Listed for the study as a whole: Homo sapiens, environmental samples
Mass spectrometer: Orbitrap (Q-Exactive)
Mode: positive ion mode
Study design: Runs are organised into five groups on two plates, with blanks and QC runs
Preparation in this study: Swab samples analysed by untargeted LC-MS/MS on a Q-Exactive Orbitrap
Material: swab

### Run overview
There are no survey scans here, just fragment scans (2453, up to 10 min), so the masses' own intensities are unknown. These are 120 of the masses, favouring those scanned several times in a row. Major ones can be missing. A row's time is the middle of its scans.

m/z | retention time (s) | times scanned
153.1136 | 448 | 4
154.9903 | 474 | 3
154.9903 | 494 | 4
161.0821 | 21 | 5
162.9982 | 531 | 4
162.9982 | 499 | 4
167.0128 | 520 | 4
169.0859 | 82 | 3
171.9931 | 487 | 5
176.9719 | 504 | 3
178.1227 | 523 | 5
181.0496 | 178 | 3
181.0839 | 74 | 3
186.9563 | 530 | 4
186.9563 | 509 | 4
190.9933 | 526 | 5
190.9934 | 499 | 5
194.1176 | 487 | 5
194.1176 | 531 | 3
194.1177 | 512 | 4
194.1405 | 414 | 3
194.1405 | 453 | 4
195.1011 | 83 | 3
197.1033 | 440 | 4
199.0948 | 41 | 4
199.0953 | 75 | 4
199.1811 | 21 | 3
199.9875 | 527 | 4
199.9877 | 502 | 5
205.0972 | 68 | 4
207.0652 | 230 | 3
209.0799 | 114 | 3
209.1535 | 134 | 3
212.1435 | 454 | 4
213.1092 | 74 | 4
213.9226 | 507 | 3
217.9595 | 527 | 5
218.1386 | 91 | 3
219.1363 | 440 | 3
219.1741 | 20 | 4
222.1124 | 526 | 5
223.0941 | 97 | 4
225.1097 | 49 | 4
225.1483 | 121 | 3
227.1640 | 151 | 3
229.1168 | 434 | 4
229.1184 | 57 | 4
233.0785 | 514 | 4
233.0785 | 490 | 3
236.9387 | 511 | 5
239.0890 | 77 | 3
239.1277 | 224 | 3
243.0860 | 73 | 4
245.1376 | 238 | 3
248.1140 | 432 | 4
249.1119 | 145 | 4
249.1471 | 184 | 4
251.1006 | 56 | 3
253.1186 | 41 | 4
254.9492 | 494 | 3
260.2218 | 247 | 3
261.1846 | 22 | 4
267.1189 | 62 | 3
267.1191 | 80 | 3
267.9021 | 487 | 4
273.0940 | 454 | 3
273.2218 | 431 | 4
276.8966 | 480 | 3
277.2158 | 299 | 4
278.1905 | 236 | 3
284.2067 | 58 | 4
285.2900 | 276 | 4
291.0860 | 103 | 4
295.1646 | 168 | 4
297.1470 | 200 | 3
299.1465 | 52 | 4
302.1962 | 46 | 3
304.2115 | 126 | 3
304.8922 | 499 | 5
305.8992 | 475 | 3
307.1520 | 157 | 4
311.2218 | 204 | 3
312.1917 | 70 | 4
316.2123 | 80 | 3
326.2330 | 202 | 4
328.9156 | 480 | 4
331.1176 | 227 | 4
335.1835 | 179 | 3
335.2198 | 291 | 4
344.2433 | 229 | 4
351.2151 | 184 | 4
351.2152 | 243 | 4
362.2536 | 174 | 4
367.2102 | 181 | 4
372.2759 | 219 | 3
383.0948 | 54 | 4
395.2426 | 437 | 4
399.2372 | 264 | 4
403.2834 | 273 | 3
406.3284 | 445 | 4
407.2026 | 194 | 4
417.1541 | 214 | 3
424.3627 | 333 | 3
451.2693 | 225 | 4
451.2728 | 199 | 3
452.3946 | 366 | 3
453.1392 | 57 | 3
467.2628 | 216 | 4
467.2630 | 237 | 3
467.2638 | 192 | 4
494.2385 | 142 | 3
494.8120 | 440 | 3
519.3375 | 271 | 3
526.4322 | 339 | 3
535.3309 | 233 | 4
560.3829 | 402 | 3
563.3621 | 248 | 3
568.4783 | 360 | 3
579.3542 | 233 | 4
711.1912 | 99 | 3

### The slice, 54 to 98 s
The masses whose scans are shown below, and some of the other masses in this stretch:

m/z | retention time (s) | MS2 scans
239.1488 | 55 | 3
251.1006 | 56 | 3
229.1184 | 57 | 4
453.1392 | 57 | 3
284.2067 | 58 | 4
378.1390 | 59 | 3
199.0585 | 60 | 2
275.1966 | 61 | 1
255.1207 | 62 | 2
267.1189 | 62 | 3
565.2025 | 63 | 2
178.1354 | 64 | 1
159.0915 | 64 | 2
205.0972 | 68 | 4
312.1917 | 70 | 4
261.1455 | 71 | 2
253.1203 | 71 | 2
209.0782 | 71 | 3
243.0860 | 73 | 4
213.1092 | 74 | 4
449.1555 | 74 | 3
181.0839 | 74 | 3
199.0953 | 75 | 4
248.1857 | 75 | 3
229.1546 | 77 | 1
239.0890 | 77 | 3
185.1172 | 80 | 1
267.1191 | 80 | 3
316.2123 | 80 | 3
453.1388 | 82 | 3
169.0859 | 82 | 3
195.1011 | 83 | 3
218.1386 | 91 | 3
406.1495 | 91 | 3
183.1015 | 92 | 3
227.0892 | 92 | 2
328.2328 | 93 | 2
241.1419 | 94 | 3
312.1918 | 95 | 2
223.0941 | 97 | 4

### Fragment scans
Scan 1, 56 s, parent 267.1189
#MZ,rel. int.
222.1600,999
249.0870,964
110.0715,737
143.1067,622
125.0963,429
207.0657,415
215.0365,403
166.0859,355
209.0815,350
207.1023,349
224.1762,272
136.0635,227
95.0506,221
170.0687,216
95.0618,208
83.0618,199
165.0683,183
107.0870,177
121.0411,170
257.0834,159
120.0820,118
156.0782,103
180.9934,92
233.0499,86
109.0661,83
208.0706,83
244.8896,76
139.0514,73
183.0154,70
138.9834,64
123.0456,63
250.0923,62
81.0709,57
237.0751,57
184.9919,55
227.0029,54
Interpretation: Small ions: 143.1067 C8H15O2+, 125.0963 C8H13O+, 110.0715 C5H8N3+. Possible markers: 110.0715 (histidine immonium).

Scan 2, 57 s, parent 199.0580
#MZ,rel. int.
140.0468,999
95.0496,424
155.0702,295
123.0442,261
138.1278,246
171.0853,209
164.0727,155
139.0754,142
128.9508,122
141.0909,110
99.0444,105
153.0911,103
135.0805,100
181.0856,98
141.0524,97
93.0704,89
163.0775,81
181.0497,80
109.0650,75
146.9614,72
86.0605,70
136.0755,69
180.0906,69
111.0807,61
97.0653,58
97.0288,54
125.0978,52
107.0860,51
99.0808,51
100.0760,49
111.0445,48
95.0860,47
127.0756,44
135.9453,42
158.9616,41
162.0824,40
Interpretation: Small ions: 99.0808 C6H11O+, 99.0444 C5H7O2+, 97.0653 C6H9O+.

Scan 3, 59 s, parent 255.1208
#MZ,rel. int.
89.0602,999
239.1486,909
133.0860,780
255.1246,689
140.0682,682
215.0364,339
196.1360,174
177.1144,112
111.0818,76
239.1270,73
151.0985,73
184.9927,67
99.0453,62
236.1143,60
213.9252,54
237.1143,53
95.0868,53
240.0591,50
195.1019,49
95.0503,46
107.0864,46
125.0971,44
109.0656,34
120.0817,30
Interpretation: Small ions: 133.0860 C6H13O3+, 89.0602 C4H9O2+. Possible markers: 133.0860 (polyethylene glycol unit), 89.0602 (polyethylene glycol unit).

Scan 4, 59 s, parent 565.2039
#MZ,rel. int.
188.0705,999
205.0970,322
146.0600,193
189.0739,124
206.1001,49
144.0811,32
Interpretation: Candidate ion formulas, none certain: C27H37N2O7S2+ 0.32.

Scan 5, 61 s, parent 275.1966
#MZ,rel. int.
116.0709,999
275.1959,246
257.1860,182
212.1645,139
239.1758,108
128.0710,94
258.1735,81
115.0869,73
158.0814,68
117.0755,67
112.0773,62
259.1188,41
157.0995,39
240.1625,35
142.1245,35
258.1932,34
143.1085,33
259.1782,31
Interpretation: Ion C13H27N2O4+, likely [M+H]+ of C13H26N2O4; structure open. Estimated probability 0.85. Class: Carboxylic acids and derivatives.
Possible structures for C13H26N2O4 [M+H]+ (probability): CCCCCC(O)CC(=O)NC(CCCN)C(=O)O (in silico): 20%; other: 80%
Peaks: m/z 275.1959 precursor; m/z 257.1860 C13H25N2O3+ (loss of H2O); m/z 239.1758 C13H23N2O2+ (loss of 2 H2O); m/z 212.1645 C12H22NO2+ (loss of CH5NO2); m/z 158.0814 C7H12NO3+ (loss of C6H15NO); m/z 128.0710 C6H10NO2+ (loss of C7H17NO2); m/z 116.0709 C5H10NO2+ (loss of C8H17NO2); m/z 115.0869 C5H11N2O+ (loss of C8H16O3)

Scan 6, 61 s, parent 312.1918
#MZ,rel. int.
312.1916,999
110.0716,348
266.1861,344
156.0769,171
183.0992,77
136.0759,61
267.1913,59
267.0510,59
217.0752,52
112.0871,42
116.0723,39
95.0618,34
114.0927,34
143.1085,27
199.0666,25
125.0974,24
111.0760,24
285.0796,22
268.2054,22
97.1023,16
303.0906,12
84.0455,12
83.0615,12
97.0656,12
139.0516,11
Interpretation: Ion C15H26N3O4+, likely [M+H]+ of C15H25N3O4; structure open. Estimated probability 0.78.
Peaks: m/z 312.1916 precursor; m/z 266.1861 C14H24N3O2+ (loss of CH2O2); m/z 156.0769 C6H10N3O2+ (loss of C9H16O2); m/z 136.0759 C8H10NO+ (loss of C7H16N2O3); m/z 112.0871 C5H10N3+; m/z 110.0716 C5H8N3+

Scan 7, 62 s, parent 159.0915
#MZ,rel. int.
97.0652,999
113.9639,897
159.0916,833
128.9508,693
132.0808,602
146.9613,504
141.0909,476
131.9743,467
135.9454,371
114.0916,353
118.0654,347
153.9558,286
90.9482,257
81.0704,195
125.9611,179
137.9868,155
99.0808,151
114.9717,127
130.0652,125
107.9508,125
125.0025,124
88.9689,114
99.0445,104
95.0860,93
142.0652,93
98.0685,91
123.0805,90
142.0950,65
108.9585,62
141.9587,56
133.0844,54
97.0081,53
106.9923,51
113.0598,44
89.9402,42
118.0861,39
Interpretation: Composition C10H11N2+; not identified further. This scan alone may not settle the call. Much of the strong signal is not assigned to this ion.

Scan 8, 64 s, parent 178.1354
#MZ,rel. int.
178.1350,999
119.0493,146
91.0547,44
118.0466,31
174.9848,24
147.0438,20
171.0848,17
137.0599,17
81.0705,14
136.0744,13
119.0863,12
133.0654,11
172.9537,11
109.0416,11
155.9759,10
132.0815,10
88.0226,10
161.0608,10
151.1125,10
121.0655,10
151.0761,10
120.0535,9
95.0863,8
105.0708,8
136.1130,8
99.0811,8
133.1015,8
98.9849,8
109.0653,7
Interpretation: Small ions: 133.1015 C10H13+, 132.0815 C9H10N+, 121.0655 C8H9O+, 99.0811 C6H11O+, 91.0547 C7H7+, 81.0705 C6H9+. Possible markers: 91.0547 (benzyl or tropylium).

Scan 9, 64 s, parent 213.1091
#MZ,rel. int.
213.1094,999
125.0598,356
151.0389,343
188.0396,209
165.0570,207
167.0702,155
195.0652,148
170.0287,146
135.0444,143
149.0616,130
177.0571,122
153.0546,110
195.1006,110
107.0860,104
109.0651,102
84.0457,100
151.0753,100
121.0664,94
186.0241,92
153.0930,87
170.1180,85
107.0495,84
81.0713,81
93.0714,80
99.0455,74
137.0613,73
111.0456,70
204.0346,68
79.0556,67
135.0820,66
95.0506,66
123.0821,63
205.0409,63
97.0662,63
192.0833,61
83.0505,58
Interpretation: Ion formula probably C9H18NaO4+.

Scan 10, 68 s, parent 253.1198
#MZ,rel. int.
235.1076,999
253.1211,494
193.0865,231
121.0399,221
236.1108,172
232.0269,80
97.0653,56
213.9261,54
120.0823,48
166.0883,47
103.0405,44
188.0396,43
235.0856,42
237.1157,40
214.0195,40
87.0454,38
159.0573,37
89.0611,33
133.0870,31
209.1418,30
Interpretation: Ion formula probably C15H18NaO2+. Another ion of the same compound would help confirm this.

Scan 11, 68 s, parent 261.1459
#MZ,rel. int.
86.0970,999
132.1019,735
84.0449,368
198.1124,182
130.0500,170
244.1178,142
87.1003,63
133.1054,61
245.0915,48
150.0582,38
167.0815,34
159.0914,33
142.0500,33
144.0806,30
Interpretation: Tentatively gamma-Glutamylleucine, CC(C)CC(NC(=O)CCC(N)C(=O)O)C(=O)O or a related isomer (C11H20N2O5, [M+H]+). Estimated probability 0.66.
Possible structures for C11H20N2O5 [M+H]+ (probability): gamma-Glutamylleucine, CC(C)CC(NC(=O)CCC(N)C(=O)O)C(=O)O: 38%; gamma-Glu-Ile, CCC(C)C(NC(=O)CCC(N)C(=O)O)C(=O)O: 11%; 2-[[(4S)-4-amino-4-carboxybutanoyl]amino]hexanoic acid, CCCCC(NC(=O)CCC(N)C(=O)O)C(=O)O: 3%; other: 48%
Peaks: m/z 244.1178 C11H18NO5+ (loss of NH3); m/z 198.1124 C10H16NO3+ (loss of CH5NO2); m/z 132.1019 C6H14NO2+ (loss of C5H7NO3); m/z 130.0500 C5H8NO3+ (loss of C6H13NO2); m/z 86.0970 C5H12N+ (loss of C6H9NO5); m/z 84.0449 C4H6NO+ (loss of C7H15NO4)

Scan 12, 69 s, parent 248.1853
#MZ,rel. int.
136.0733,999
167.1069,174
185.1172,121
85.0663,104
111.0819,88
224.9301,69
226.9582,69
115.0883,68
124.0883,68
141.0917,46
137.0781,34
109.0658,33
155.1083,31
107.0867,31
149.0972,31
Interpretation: Ion formula probably C12H26NO4+. Estimated probability 0.56.
Peaks: m/z 185.1172 C10H17O3+; m/z 167.1069 C10H15O2+

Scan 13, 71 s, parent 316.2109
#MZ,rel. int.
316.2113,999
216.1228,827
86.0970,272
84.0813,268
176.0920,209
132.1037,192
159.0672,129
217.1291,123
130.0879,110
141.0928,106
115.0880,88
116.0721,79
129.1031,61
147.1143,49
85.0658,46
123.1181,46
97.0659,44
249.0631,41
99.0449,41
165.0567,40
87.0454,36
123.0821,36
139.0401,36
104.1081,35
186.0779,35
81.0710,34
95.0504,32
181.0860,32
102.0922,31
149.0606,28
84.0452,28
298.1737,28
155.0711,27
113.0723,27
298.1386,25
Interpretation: Ion formula probably C16H30NO5+. Estimated probability 0.63.
Possible structures for C16H29NO5 [M+H]+ (probability): COC(=O)CCC(=O)OCCN1C(C)(C)CC(O)CC1(C)C: 48%; other: 52%
Peaks: m/z 316.2113 precursor; m/z 216.1228 C10H18NO4+ (loss of C6H12O); m/z 176.0920 C7H14NO4+ (loss of C9H16O); m/z 159.0672 C10H9NO+•; m/z 99.0449 C5H7O2+; m/z 86.0970 C5H12N+; m/z 85.0658 C5H9O+; m/z 84.0813 C5H10N+

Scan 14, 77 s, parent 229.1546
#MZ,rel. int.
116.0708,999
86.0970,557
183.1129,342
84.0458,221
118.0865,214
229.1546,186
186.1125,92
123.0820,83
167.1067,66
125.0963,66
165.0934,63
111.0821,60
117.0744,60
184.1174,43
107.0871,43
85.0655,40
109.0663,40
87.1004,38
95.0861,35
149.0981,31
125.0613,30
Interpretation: Ion C11H21N2O3+, likely [M+H]+ of C11H20N2O3; structure open. Estimated probability 0.95. Class: Carboxylic acids and derivatives.
Possible structures for C11H20N2O3 [M+H]+ (probability): Leucylproline, CC(C)CC(N)C(=O)N1CCCC1C(=O)O: 7%; H-Ile-Pro-OH, CCC(C)C(N)C(=O)N1CCCC1C(=O)O: 4%; other: 89%
Peaks: m/z 229.1546 precursor; m/z 186.1125 C9H16NO3+ (loss of C2H5N); m/z 183.1129 C9H15N2O2+ (loss of C2H6O); m/z 167.1067 C10H15O2+ (loss of CH6N2O); m/z 125.0963 C8H13O+ (loss of C3H8N2O2); m/z 118.0865 C5H12NO2+ (loss of C6H9NO); m/z 116.0708 C5H10NO2+ (loss of C6H11NO); m/z 86.0970 C5H12N+ (loss of C6H9NO3); m/z 85.0655 C5H9O+ (loss of C6H12N2O2)

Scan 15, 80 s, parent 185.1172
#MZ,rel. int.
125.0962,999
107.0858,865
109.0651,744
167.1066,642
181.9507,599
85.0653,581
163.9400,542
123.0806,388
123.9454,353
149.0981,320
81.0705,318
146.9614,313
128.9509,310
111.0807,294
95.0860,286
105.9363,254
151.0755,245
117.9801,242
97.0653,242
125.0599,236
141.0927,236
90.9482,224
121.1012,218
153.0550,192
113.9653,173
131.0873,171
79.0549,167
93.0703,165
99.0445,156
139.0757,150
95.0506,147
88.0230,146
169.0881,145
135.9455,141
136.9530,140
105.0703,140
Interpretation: Composition C10H17O3+; not identified further. Estimated probability 0.99.
Peaks: m/z 167.1066 C10H15O2+ (loss of H2O); m/z 151.0755 C9H11O2+; m/z 139.0757 C8H11O2+ (loss of C2H6O); m/z 125.0962 C8H13O+ (loss of C2H4O2); m/z 125.0599 C7H9O2+ (loss of C3H8O); m/z 123.0806 C8H11O+ (loss of C2H6O2); m/z 121.1012 C9H13+ (loss of CH2O2 + H2O); m/z 111.0807 C7H11O+ (loss of C3H6O2); m/z 109.0651 C7H9O+ (loss of C3H8O2); m/z 107.0858 C8H11+ (loss of C2H6O3); m/z 105.0703 C8H9+; m/z 99.0445 C5H7O2+ (loss of C5H10O); m/z 97.0653 C6H9O+ (loss of C4H8O2); m/z 95.0860 C7H11+ (loss of C3H6O3); m/z 93.0703 C7H9+ (loss of C3H8O3); m/z 85.0653 C5H9O+ (loss of C5H8O2); m/z 81.0705 C6H9+ (loss of C4H8O3); m/z 79.0549 C6H7+ (loss of C4H10O3)

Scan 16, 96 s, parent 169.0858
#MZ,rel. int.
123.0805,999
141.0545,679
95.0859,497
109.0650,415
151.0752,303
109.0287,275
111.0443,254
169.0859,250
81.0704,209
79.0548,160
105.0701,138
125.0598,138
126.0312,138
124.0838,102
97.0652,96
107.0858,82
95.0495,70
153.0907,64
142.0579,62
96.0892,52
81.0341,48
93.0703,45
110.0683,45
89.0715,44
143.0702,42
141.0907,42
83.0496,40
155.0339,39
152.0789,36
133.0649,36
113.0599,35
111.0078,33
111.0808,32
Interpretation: Composition C9H13O3+; not identified further. Estimated probability 1.00.
Peaks: m/z 169.0859 precursor; m/z 151.0752 C9H11O2+ (loss of H2O); m/z 143.0702 C7H11O3+ (loss of C2H2); m/z 141.0907 C8H13O2+ (loss of CO); m/z 141.0545 C7H9O3+ (loss of C2H4); m/z 126.0312 C6H6O3+•; m/z 125.0598 C7H9O2+ (loss of C2H4O); m/z 123.0805 C8H11O+ (loss of CH2O2); m/z 111.0443 C6H7O2+ (loss of C3H6O); m/z 109.0650 C7H9O+ (loss of C2H4O2); m/z 109.0287 C6H5O2+ (loss of C3H8O); m/z 107.0858 C8H11+ (loss of CH2O3); m/z 105.0701 C8H9+ (loss of CH2O2 + H2O); m/z 97.0652 C6H9O+ (loss of C3H4O2); m/z 95.0859 C7H11+ (loss of C2H2O3); m/z 95.0495 C6H7O+ (loss of C3H6O2); m/z 93.0703 C7H9+ (loss of C2H4O3); m/z 83.0496 C5H7O+ (loss of C4H6O2); m/z 81.0704 C6H9+ (loss of C3H4O3); m/z 81.0341 C5H5O+ (loss of C4H8O2); m/z 79.0548 C6H7+ (loss of C3H6O3)

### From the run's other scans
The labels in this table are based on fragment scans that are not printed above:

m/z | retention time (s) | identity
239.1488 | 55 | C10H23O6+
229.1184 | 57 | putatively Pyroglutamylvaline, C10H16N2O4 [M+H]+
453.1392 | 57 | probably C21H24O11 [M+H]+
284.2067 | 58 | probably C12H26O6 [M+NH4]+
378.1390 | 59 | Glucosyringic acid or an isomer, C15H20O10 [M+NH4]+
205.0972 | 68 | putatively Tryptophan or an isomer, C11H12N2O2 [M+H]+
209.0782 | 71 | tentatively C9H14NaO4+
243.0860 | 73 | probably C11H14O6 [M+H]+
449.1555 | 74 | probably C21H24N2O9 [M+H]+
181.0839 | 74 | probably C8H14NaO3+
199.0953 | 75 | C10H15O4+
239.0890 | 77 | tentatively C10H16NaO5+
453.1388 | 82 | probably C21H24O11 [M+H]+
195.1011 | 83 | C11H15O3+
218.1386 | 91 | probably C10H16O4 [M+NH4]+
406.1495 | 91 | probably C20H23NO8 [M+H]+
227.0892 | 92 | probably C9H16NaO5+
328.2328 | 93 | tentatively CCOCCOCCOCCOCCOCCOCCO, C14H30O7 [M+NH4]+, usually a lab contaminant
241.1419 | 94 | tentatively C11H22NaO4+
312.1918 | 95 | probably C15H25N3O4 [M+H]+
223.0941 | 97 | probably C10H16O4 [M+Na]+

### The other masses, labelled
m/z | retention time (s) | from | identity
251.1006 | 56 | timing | probably [M+Na]+ of the molecule that gives 229.1184 (putatively Pyroglutamylvaline)
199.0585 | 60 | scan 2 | no label
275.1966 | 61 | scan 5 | probably C13H26N2O4 [M+H]+
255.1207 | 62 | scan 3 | no label
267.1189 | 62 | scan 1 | no label
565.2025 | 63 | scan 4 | no label
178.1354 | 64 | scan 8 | no label
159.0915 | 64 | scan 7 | probably C10H11N2+ (the spectrum may be mixed)
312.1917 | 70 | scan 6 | probably C15H25N3O4 [M+H]+
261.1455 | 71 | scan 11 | tentatively gamma-Glutamylleucine or an isomer, C11H20N2O5 [M+H]+
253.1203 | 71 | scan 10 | tentatively C15H18NaO2+
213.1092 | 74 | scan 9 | tentatively C9H18NaO4+
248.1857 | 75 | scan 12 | tentatively C12H26NO4+
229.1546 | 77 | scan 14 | probably C11H20N2O3 [M+H]+
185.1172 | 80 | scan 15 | C10H17O3+
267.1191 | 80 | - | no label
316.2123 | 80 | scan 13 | tentatively C16H30NO5+
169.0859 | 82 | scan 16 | C9H13O3+
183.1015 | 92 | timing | probably [M+H-H2O]+ of the molecule that gives 218.1386 (C10H16O4)

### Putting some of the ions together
- At 57 s, 2 masses probably come from one molecule, putatively Pyroglutamylvaline (C10H16N2O4): 229.1184 [M+H]+ and 251.1006 [M+Na]+.
- At 91 s, 2 masses probably come from one molecule, C10H16O4: 218.1386 [M+NH4]+ and 183.1015 [M+H-H2O]+.